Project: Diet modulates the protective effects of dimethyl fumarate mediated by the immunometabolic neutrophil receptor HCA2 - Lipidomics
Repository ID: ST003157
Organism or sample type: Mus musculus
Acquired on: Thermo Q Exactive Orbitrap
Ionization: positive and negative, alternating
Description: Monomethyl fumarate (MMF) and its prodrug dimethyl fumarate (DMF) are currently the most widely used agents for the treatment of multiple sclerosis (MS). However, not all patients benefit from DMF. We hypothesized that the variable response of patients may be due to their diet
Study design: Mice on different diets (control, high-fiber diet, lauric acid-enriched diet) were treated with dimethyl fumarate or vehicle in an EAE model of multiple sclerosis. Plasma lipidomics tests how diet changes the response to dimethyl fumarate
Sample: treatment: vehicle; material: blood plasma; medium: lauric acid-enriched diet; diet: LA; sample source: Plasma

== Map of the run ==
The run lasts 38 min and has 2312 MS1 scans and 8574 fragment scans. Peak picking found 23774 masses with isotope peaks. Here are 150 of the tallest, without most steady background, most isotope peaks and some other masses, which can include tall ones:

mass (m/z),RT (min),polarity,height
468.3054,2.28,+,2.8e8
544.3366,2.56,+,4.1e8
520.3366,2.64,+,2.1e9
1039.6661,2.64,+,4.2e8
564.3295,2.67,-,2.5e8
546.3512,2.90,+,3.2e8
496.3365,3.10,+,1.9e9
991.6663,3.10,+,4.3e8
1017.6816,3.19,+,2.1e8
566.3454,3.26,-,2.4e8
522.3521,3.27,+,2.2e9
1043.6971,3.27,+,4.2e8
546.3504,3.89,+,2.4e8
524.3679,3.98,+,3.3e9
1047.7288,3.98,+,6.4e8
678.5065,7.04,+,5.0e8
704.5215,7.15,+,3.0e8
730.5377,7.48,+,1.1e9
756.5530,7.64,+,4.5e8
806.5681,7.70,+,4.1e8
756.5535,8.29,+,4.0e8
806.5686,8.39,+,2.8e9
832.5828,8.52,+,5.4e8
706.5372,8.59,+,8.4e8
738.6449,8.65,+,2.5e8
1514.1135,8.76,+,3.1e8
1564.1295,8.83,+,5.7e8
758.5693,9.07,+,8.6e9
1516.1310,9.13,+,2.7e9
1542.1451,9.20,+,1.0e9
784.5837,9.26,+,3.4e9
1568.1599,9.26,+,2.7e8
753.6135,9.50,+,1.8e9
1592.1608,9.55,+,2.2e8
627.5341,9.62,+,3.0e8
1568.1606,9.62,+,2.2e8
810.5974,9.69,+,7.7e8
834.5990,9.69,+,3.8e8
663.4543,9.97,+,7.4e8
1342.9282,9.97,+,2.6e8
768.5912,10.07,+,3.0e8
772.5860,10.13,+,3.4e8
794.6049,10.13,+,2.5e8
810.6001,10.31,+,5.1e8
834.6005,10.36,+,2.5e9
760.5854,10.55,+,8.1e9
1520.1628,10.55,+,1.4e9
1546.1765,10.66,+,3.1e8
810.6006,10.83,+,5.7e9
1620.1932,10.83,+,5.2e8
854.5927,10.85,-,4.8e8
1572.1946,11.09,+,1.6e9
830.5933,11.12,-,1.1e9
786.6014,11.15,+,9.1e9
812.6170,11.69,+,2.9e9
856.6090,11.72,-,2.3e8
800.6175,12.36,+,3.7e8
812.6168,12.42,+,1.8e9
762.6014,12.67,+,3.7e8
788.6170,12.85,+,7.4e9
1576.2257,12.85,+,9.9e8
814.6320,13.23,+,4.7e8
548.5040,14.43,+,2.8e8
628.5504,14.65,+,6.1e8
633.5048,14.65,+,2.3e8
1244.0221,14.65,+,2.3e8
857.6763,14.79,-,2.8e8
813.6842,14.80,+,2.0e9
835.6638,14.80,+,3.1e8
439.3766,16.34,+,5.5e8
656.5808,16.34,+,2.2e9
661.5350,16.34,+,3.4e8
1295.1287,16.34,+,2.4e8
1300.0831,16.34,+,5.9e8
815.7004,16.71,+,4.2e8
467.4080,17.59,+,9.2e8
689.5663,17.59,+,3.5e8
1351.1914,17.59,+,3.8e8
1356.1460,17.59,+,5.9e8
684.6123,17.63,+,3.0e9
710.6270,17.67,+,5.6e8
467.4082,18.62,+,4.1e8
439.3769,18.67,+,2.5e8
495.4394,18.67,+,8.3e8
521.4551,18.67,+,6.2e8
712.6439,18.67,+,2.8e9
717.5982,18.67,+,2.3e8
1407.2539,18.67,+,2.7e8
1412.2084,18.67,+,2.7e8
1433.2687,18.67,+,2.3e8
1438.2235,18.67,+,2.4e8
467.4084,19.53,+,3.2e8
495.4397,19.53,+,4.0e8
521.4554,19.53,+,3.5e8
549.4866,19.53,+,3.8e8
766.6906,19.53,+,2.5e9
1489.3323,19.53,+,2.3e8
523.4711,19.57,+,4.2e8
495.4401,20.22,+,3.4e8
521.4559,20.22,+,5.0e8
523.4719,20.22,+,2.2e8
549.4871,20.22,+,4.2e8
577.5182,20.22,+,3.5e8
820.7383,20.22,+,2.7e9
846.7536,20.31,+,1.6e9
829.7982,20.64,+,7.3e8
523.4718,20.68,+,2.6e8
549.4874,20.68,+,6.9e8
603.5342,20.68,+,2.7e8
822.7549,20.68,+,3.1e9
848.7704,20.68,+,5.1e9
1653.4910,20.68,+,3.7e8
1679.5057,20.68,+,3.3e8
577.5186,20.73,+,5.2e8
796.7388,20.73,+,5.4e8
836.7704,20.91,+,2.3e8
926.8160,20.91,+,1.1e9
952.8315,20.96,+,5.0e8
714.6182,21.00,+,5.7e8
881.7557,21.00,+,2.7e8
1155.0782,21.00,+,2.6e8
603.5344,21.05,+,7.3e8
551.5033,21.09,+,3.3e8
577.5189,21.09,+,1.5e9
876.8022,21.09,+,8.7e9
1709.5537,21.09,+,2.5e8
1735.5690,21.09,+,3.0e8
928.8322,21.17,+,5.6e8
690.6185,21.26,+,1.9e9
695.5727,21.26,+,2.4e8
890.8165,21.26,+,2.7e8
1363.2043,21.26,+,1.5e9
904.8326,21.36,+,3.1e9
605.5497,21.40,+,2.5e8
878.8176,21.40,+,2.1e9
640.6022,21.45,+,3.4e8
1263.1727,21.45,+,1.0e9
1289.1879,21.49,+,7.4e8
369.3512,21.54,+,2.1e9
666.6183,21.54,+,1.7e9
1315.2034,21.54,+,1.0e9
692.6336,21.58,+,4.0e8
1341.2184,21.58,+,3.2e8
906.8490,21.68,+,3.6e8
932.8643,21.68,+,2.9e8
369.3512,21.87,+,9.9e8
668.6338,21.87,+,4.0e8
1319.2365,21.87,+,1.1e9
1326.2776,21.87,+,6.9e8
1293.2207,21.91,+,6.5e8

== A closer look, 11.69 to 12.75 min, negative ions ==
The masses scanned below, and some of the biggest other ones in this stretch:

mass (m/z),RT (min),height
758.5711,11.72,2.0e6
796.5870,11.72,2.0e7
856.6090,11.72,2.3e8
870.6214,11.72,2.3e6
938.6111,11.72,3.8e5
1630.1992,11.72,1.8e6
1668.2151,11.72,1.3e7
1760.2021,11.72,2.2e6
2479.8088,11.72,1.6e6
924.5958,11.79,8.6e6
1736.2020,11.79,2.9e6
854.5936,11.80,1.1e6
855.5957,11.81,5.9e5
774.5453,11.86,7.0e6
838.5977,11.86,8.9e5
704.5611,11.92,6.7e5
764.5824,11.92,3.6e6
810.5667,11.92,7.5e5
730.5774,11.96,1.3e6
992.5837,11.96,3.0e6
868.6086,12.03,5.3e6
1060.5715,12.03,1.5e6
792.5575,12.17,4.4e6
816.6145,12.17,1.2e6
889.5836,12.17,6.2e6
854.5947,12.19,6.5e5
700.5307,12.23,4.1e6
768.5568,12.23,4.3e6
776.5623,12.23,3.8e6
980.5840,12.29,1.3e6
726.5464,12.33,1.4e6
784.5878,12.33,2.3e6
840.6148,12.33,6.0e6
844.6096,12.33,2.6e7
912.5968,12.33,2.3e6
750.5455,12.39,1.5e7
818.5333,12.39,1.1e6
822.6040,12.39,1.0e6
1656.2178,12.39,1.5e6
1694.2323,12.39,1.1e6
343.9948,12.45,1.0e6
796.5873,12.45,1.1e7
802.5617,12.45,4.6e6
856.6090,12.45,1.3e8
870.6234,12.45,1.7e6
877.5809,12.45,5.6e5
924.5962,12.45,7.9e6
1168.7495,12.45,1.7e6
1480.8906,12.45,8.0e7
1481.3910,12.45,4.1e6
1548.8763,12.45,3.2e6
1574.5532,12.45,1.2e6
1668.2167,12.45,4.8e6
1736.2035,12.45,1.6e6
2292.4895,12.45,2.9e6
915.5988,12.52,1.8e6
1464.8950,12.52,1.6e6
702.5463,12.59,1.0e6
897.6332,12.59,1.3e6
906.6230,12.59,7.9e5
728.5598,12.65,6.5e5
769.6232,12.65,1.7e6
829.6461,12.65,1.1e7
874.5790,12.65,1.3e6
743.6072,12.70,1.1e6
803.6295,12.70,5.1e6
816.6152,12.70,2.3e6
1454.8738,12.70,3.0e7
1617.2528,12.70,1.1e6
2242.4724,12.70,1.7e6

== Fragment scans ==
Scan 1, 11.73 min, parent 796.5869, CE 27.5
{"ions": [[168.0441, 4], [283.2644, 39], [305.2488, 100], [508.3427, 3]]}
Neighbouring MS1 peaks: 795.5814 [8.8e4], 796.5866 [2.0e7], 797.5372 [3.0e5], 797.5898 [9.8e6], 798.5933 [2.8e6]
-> Ion C45H83NO8P-, likely [M-H]- of C45H84NO8P; structure open. (p = 1.00). Likely class: Glycerophospholipids.
Annotated peaks: 283.2644 C18H35O2- | 305.2488 C20H33O2-
Possible structures for C45H84NO8P [M-H]- (probability): CCCCCCCCC=CCC=CCC=CCCCC(=O)OC(COC(=O)CCCCCCCCCCCCCCCCC)COP(=O)(O)OCCN(C)C, p=0.22 | CCCCCCCCC=CCC=CCC=CCCCC(=O)OCC(COP(=O)(O)OCCN(C)C)OC(=O)CCCCCCCCCCCCCCCCC, p=0.06 | none of these, p=0.72

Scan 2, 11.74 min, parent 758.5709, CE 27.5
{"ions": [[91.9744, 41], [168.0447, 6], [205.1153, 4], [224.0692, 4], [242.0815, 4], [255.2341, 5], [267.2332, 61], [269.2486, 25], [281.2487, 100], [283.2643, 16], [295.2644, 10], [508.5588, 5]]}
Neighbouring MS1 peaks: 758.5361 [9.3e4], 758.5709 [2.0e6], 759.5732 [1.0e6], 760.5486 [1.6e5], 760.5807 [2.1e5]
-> Ion C42H81NO8P-, likely [M-H]- of C42H82NO8P; structure open. (p = 0.94).
Annotated peaks: 255.2341 C16H31O2- | 267.2332 C17H31O2- | 269.2486 C17H33O2- | 281.2487 C18H33O2- | 283.2643 C18H35O2- | 295.2644 C19H35O2-

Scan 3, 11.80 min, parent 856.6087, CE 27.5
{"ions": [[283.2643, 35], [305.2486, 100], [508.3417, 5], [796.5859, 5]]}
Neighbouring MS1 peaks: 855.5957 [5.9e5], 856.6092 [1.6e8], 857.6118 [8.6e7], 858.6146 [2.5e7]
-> Lipid: PC 18:0_20:3 (C46H86NO8P, [M+HCOO]-).
Annotated peaks: 283.2643 C18H35O2- | 305.2486 C20H33O2- | 508.3417 C25H51NO7P- | 796.5859 C45H83NO8P-

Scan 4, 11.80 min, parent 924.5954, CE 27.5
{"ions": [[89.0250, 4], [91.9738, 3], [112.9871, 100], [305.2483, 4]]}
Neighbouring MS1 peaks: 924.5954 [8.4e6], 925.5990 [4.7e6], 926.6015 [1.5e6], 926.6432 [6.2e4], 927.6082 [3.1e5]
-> Comes out with scan 3, and together they fit one molecule, C46H86NO8P, as [M+HCOO]- there and [M+HCOO+HCOONa]- here. Going by this scan only: Best ion formula, uncertain: C50H87NO12P-. A better scan would help confirm this. (p = 0.70).
Annotated peaks: 112.9871 C4HO4-

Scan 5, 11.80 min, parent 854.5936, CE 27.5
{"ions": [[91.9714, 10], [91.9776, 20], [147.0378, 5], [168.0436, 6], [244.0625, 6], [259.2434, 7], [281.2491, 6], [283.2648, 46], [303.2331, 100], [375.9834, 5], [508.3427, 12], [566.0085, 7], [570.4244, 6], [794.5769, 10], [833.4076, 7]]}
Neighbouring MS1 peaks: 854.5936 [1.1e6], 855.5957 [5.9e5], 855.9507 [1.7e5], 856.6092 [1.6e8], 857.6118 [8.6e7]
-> [M+HCOO]- of PC 18:0_20:4, C46H84NO8P (rule-based lipid annotation).
Annotated peaks: 168.0436 C4H11NO4P- | 244.0625 C13H10NO4- | 259.2434 C19H31- | 281.2491 C18H33O2- | 283.2648 C18H35O2- | 303.2331 C20H31O2- | 508.3427 C25H51NO7P- | 794.5769 C45H81NO8P-

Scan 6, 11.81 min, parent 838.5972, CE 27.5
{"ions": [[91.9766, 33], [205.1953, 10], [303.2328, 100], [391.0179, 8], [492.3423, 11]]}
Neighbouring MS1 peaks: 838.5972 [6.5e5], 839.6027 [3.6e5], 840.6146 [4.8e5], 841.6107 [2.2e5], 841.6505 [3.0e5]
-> Ion C47H85NO9P-, likely [M+HCOO]- of C46H84NO7P; structure open. (p = 0.86).
Annotated peaks: 205.1953 C15H25- | 303.2328 C20H31O2-

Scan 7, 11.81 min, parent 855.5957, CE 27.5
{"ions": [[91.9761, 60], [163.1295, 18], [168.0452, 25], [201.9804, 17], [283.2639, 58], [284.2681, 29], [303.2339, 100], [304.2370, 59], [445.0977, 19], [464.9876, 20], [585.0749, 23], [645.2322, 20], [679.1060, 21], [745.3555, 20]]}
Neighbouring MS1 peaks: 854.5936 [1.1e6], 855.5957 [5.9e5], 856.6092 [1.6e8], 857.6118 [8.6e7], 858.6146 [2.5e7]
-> Best ion formula, uncertain: C47H85NO10P-. What was isolated is the M+1 isotope of that ion.

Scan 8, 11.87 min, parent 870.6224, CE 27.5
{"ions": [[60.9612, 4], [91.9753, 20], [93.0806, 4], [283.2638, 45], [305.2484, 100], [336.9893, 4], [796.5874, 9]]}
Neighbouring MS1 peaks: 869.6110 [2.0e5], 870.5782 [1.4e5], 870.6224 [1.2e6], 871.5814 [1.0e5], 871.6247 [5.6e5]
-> The fragments point to phosphatidylcholine: PC 18:0_20:3, C46H86NO8P, [M+CH3COO]-.
Annotated peaks: 283.2638 C18H35O2- | 305.2484 C20H33O2- | 796.5874 C45H83NO8P-

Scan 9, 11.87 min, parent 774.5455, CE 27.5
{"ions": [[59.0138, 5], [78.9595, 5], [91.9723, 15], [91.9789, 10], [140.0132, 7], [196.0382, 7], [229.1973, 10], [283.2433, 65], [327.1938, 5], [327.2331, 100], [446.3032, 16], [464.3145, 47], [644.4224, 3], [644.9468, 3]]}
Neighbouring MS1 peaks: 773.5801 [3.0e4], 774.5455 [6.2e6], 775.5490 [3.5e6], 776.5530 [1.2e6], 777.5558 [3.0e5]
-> A weak lead: PE O-40:7, C45H78NO7P, [M-H]-. (p = 0.56).
Annotated peaks: 59.0138 C2H3O2- | 78.9595 O3P- | 140.0132 C2H7NO4P- | 196.0382 C5H11NO5P- | 229.1973 C17H25- | 283.2433 C21H31- | 327.1938 C14H32O6P- | 446.3032 C23H45NO5P- | 464.3145 C23H47NO6P-

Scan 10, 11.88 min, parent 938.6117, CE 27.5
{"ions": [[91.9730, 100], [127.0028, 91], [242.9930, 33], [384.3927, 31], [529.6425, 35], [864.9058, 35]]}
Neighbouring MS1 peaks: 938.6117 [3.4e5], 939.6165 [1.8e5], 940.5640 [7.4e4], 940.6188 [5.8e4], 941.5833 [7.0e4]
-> Best ion formula, uncertain: C49H90NNaO12P-. Another ion of the same compound would help confirm this.

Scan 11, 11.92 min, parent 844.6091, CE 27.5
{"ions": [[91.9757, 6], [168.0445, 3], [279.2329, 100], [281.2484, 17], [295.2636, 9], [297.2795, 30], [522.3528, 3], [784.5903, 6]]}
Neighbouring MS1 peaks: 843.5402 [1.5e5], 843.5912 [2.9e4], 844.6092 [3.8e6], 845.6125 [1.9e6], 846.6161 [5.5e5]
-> [M+HCOO]- of PC 18:2_19:0, C45H86NO8P (rule-based lipid annotation).
Annotated peaks: 279.2329 C18H31O2- | 281.2484 C18H33O2- | 295.2636 C19H35O2- | 297.2795 C19H37O2- | 784.5903 C44H83NO8P-

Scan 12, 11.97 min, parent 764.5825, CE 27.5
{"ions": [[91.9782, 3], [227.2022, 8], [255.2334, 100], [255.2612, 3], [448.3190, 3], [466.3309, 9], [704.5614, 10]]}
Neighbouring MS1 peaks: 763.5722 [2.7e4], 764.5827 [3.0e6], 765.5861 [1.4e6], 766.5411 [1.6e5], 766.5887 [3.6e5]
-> Ion C41H83NO9P-, likely [M+HCOO]- of C40H82NO7P; structure open. (p = 0.97).
Annotated peaks: 227.2022 C14H27O2- | 255.2334 C16H31O2- | 466.3309 C23H49NO6P- | 704.5614 C39H79NO7P-

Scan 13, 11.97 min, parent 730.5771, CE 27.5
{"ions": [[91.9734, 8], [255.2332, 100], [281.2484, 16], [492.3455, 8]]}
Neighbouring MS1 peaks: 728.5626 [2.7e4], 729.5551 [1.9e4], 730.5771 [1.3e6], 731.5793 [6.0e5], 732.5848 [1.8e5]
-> Ion C41H81NO7P-, likely [M-H]- of C41H82NO7P; structure open. (p = 0.92).
Annotated peaks: 255.2332 C16H31O2- | 281.2484 C18H33O2- | 492.3455 C25H51NO6P-

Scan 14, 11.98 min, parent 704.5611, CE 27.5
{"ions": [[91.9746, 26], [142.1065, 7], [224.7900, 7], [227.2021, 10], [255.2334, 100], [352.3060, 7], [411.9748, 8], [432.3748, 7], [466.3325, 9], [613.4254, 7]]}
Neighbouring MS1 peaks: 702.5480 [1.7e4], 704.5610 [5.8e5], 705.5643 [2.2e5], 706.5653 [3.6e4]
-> Best ion formula, uncertain: C39H79NO7P-. (p = 0.51).
Annotated peaks: 227.2021 C14H27O2- | 255.2334 C16H31O2- | 466.3325 C23H49NO6P-

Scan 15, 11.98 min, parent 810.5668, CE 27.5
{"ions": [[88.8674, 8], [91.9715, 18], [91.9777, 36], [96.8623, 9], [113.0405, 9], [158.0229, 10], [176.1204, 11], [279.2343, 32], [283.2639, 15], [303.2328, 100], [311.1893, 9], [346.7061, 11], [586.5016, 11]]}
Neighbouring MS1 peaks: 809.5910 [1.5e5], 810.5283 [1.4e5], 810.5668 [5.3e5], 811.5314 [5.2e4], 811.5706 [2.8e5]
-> A weak lead: PC O-36:5, C44H80NO7P, [M+HCOO]-. (p = 0.66).
Annotated peaks: 113.0405 C9H5- | 158.0229 C2H9NO5P- | 279.2343 C18H31O2- | 283.2639 C18H35O2- | 303.2328 C20H31O2- | 311.1893 C17H27O5- | 586.5016 C34H69NO4P-

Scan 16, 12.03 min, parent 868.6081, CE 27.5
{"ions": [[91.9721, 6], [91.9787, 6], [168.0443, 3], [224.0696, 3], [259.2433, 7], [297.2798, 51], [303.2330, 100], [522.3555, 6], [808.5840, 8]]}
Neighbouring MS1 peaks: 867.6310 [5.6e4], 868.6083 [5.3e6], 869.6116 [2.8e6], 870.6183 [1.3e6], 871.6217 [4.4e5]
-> PC 19:0_20:4, C47H86NO8P, [M+HCOO]-; phosphatidylcholine by its class-specific fragments.
Annotated peaks: 259.2433 C19H31- | 297.2798 C19H37O2- | 303.2330 C20H31O2- | 522.3555 C26H53NO7P- | 808.5840 C46H83NO8P-

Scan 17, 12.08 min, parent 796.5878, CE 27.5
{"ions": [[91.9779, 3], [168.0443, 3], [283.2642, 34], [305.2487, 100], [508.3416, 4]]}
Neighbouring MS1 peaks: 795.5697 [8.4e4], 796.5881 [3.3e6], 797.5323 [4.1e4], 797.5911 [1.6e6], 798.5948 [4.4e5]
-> Ion C45H83NO8P-, likely [M-H]- of C45H84NO8P; structure open. (p = 1.00).
Annotated peaks: 283.2642 C18H35O2- | 305.2487 C20H33O2-
Possible structures for C45H84NO8P [M-H]- (probability): CCCCCCCCC=CCC=CCC=CCCCC(=O)OC(COC(=O)CCCCCCCCCCCCCCCCC)COP(=O)(O)OCCN(C)C, p=0.22 | CCCCCCCCC=CCC=CCC=CCCCC(=O)OCC(COP(=O)(O)OCCN(C)C)OC(=O)CCCCCCCCCCCCCCCCC, p=0.06 | none of these, p=0.72

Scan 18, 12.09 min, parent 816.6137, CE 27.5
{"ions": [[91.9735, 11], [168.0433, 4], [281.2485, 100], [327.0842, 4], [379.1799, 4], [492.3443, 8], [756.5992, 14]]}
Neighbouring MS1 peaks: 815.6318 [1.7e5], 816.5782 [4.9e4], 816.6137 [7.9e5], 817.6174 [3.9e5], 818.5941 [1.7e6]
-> Ion C45H87NO9P-, likely [M+HCOO]- of C44H86NO7P; structure open. (p = 0.96).
Annotated peaks: 281.2485 C18H33O2- | 492.3443 C25H51NO6P-

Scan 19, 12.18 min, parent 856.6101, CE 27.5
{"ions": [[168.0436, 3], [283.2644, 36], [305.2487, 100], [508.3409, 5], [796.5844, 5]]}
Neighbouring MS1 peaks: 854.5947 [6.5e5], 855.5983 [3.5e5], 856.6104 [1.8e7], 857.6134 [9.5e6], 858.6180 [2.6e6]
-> This mass peaks at the same time as that of scan 8, and the two masses fit one molecule, C46H86NO8P, as [M+CH3COO]- there and [M+HCOO]- here. phosphatidylcholine; PC 18:0_20:3; C46H86NO8P; [M+HCOO]-.
Annotated peaks: 283.2644 C18H35O2- | 305.2487 C20H33O2- | 508.3409 C25H51NO7P- | 796.5844 C45H83NO8P-

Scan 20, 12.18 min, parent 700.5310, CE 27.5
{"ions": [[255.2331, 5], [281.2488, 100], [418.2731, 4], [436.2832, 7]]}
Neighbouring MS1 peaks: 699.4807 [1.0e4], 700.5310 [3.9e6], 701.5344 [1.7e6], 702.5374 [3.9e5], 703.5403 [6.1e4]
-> Ion C39H75NO7P-, likely [M-H]- of C39H76NO7P; structure open. (p = 0.98). Likely class: Glycerophospholipids.
Annotated peaks: 255.2331 C16H31O2- | 281.2488 C18H33O2- | 436.2832 C21H43NO6P-

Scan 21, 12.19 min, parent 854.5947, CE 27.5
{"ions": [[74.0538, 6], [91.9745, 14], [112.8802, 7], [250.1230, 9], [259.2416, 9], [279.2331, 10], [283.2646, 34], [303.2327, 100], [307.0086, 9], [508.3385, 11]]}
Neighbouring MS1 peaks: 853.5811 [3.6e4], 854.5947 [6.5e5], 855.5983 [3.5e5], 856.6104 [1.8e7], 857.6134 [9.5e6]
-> Ion formula C47H85NO10P-; adduct and structure open. (p = 1.00). Likely class: Glycerophospholipids.
Annotated peaks: 279.2331 C18H31O2- | 283.2646 C18H35O2- | 303.2327 C20H31O2- | 508.3385 C25H51NO7P-

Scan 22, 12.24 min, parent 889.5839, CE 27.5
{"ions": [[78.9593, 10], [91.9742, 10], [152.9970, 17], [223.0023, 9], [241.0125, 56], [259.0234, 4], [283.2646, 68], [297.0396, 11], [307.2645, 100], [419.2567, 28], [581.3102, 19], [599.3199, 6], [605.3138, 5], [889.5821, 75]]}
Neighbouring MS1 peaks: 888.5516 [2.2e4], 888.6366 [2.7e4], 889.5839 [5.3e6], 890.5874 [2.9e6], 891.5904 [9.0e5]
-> phosphatidylinositol; PI 18:0_20:2; C47H87O13P; [M-H]-.
Annotated peaks: 78.9593 O3P- | 152.9970 C3H6O5P- | 223.0023 C6H8O7P- | 241.0125 C6H10O8P- | 259.0234 C6H12O9P- | 283.2646 C18H35O2- | 307.2645 C20H35O2- | 419.2567 C21H40O6P- | 581.3102 C27H50O11P- | 599.3199 C27H52O12P- | 605.3138 C29H50O11P- | 889.5821 precursor

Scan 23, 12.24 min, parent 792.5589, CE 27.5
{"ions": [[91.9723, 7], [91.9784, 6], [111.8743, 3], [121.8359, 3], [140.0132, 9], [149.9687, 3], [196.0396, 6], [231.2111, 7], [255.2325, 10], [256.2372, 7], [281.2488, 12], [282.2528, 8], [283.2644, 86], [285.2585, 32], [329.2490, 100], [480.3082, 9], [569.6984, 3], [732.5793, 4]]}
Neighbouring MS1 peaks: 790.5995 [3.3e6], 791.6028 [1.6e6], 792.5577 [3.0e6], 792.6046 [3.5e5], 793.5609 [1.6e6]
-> Fragments are those of a phosphatidylethanolamine. Mass fits PE 18:0_22:5, C45H80NO8P, as [M-H]-.
Annotated peaks: 140.0132 C2H7NO4P- | 231.2111 C17H27- | 255.2325 C16H31O2- | 281.2488 C18H33O2- | 283.2644 C18H35O2- | 285.2585 C21H33- | 329.2490 C22H33O2- | 480.3082 C23H47NO7P-

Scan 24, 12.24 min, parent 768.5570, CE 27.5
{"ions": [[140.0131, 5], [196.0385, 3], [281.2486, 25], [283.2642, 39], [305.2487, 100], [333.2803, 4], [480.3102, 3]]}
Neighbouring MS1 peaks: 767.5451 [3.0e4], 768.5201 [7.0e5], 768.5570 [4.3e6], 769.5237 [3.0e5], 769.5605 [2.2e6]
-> phosphatidylethanolamine; PE 18:0_20:3; C43H80NO8P; [M-H]-. Chain lengths come from the fragments; sn-positions and double-bond positions are open.
Annotated peaks: 140.0131 C2H7NO4P- | 281.2486 C18H33O2- | 283.2642 C18H35O2- | 305.2487 C20H33O2-

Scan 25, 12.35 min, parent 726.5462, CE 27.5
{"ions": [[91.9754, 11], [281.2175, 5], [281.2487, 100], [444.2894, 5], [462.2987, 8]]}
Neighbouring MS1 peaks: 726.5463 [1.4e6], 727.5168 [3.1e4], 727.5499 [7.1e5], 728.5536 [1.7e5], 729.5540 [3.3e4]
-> Lipid PE O-36:3 (C41H78NO7P, [M-H]-); chains and positions are not fixed. (p = 0.96).
Annotated peaks: 281.2487 C18H33O2- | 444.2894 C23H43NO5P- | 462.2987 C23H45NO6P-

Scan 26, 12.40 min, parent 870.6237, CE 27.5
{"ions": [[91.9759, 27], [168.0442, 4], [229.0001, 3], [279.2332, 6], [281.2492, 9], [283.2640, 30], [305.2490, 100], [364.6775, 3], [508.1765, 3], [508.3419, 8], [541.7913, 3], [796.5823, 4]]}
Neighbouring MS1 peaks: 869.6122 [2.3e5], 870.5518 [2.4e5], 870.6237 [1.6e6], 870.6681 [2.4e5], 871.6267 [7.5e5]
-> Lipid: PC 18:0_20:3 (C46H86NO8P, [M+CH3COO]-).
Annotated peaks: 168.0442 C4H11NO4P- | 279.2332 C18H31O2- | 281.2492 C18H33O2- | 283.2640 C18H35O2- | 305.2490 C20H33O2- | 508.3419 C25H51NO7P- | 796.5823 C45H83NO8P-

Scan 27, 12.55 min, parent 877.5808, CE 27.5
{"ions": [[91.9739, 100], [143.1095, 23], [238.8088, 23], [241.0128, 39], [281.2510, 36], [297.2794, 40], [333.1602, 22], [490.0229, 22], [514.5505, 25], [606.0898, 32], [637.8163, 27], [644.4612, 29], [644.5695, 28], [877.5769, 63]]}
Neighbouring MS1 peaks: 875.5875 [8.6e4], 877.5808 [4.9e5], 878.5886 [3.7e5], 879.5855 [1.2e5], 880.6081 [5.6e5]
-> The fragments point to phosphatidylinositol: PI 18:1_19:0, C46H87O13P, [M-H]-.
Annotated peaks: 143.1095 C8H15O2- | 241.0128 C6H10O8P- | 281.2510 C18H33O2- | 297.2794 C19H37O2- | 877.5769 precursor

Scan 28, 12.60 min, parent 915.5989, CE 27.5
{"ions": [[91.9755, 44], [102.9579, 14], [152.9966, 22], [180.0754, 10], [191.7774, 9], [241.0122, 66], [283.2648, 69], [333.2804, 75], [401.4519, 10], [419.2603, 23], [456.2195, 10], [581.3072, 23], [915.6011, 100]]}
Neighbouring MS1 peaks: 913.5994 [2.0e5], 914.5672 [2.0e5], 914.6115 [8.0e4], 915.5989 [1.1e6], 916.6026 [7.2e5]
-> Lipid: PI 18:0_22:3 (C49H89O13P, [M-H]-).
Annotated peaks: 152.9966 C3H6O5P- | 241.0122 C6H10O8P- | 283.2648 C18H35O2- | 333.2804 C22H37O2- | 581.3072 C27H50O11P- | 915.6011 precursor

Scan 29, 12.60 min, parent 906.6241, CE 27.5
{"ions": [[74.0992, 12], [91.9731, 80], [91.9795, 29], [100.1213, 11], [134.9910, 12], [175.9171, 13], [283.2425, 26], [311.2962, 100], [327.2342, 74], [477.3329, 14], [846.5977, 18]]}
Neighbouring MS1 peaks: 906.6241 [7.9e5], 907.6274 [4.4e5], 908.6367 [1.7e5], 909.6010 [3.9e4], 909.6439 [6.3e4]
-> phosphatidylcholine; PC 20:0_22:6; C50H88NO8P; [M+HCOO]-. Chain lengths come from the fragments; sn-positions and double-bond positions are open.
Annotated peaks: 283.2425 C21H31- | 311.2962 C20H39O2- | 846.5977 C49H85NO8P-

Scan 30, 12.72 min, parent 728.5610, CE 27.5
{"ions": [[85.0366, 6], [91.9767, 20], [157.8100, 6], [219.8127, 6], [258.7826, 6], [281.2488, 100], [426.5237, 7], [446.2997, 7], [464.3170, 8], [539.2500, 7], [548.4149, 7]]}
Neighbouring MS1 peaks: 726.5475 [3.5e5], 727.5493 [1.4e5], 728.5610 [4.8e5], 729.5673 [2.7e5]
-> Best ion formula, uncertain: C41H79NO7P-. (p = 0.72).
Annotated peaks: 281.2488 C18H33O2- | 464.3170 C23H47NO6P- | 548.4149 C29H59NO6P-

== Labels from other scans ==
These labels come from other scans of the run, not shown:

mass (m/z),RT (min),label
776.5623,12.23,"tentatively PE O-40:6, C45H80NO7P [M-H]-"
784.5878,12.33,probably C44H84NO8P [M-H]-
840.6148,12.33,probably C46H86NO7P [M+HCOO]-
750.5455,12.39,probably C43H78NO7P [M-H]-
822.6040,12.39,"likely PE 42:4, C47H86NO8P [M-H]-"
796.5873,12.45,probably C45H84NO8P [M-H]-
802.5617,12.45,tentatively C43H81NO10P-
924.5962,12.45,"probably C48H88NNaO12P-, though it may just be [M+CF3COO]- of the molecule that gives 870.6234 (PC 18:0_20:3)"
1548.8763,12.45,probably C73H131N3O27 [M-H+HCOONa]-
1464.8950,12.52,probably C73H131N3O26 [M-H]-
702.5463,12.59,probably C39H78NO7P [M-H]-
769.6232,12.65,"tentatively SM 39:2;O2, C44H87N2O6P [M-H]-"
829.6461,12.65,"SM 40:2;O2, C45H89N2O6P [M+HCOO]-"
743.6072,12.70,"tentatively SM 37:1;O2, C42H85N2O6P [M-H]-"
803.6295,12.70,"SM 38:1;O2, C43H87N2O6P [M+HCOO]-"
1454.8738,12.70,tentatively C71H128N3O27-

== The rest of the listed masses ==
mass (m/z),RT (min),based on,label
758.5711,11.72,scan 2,probably C42H82NO8P [M-H]-
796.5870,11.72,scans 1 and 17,probably C45H84NO8P [M-H]-
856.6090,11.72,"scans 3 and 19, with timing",probably [M+HCOO]- of the molecule that gives 870.6214 (PC 18:0_20:3)
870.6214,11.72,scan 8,"PC 18:0_20:3, C46H86NO8P [M+CH3COO]-"
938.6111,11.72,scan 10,tentatively C49H90NNaO12P-
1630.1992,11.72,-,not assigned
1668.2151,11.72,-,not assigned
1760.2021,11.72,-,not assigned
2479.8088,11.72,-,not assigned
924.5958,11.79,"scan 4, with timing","tentatively C50H87NO12P-, though it may just be [M+HCOO+HCOONa]- of the molecule that gives 856.6090 (PC 18:0_20:3)"
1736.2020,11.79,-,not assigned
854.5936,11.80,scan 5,"PC 18:0_20:4, C46H84NO8P [M+HCOO]-"
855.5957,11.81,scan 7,perhaps an isotope peak of C47H85NO10P-
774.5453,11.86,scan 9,"tentatively PE O-40:7, C45H78NO7P [M-H]-"
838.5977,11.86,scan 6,probably C46H84NO7P [M+HCOO]-
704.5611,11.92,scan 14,tentatively C39H79NO7P-
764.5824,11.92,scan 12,probably C40H82NO7P [M+HCOO]-
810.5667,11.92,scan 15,"tentatively PC O-36:5, C44H80NO7P [M+HCOO]-"
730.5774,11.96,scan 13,probably C41H82NO7P [M-H]-
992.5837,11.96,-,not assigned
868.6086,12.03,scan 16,"PC 19:0_20:4, C47H86NO8P [M+HCOO]-"
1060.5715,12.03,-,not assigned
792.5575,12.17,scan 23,"PE 18:0_22:5, C45H80NO8P [M-H]-"
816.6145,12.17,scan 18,probably C44H86NO7P [M+HCOO]-
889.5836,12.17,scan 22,"PI 18:0_20:2, C47H87O13P [M-H]-"
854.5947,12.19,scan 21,C47H85NO10P-
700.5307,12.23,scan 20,probably C39H76NO7P [M-H]-
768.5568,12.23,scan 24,"PE 18:0_20:3, C43H80NO8P [M-H]-"
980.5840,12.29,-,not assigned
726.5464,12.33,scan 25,"PE O-36:3, C41H78NO7P [M-H]-"
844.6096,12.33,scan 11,"PC 18:2_19:0, C45H86NO8P [M+HCOO]-"
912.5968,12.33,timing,probably [M+HCOO+HCOONa]- of the molecule that gives 844.6096 (PC 18:2_19:0)
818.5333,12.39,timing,probably [M-H+HCOONa]- of the molecule that gives 750.5455 (C43H78NO7P)
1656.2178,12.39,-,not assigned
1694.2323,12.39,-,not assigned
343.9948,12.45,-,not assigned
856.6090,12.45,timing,probably [M+HCOO]- of the molecule that gives 870.6234 (PC 18:0_20:3)
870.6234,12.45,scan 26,"PC 18:0_20:3, C46H86NO8P [M+CH3COO]-"
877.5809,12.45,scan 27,"PI 18:1_19:0, C46H87O13P [M-H]-"
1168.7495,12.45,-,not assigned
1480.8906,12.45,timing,probably [M-H]- of the molecule that gives 1548.8763 (C73H131N3O27)
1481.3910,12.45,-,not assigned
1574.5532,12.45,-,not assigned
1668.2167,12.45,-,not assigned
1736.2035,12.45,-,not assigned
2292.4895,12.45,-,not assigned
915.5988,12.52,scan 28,"PI 18:0_22:3, C49H89O13P [M-H]-"
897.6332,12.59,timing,probably [M+HCOO+HCOONa]- of the molecule that gives 829.6461 (SM 40:2;O2)
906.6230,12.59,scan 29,"PC 20:0_22:6, C50H88NO8P [M+HCOO]-"
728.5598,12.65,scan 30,tentatively C41H79NO7P-
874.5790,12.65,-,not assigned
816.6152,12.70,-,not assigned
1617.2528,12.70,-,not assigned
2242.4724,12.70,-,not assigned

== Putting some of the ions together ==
- At 11.72 min, 2 masses probably come from one molecule, PC 18:0_20:3 (C46H86NO8P): 870.6214 [M+CH3COO]- and 856.6090 [M+HCOO]-.
- At 12.33 min, 2 masses probably come from one molecule, PC 18:2_19:0 (C45H86NO8P): 844.6096 [M+HCOO]- and 912.5968 [M+HCOO+HCOONa]-.
- At 12.39 min, 2 masses probably come from one molecule, C43H78NO7P: 750.5455 [M-H]- and 818.5333 [M-H+HCOONa]-.
- At 12.45 min, 2 masses probably come from one molecule, PC 18:0_20:3 (C46H86NO8P): 870.6234 [M+CH3COO]- and 856.6090 [M+HCOO]-.
- At 12.45 min, 2 masses probably come from one molecule, C73H131N3O27: 1548.8763 [M-H+HCOONa]- and 1480.8906 [M-H]-.
- At 12.65 min, 2 masses probably come from one molecule, SM 40:2;O2 (C45H89N2O6P): 829.6461 [M+HCOO]- and 897.6332 [M+HCOO+HCOONa]-.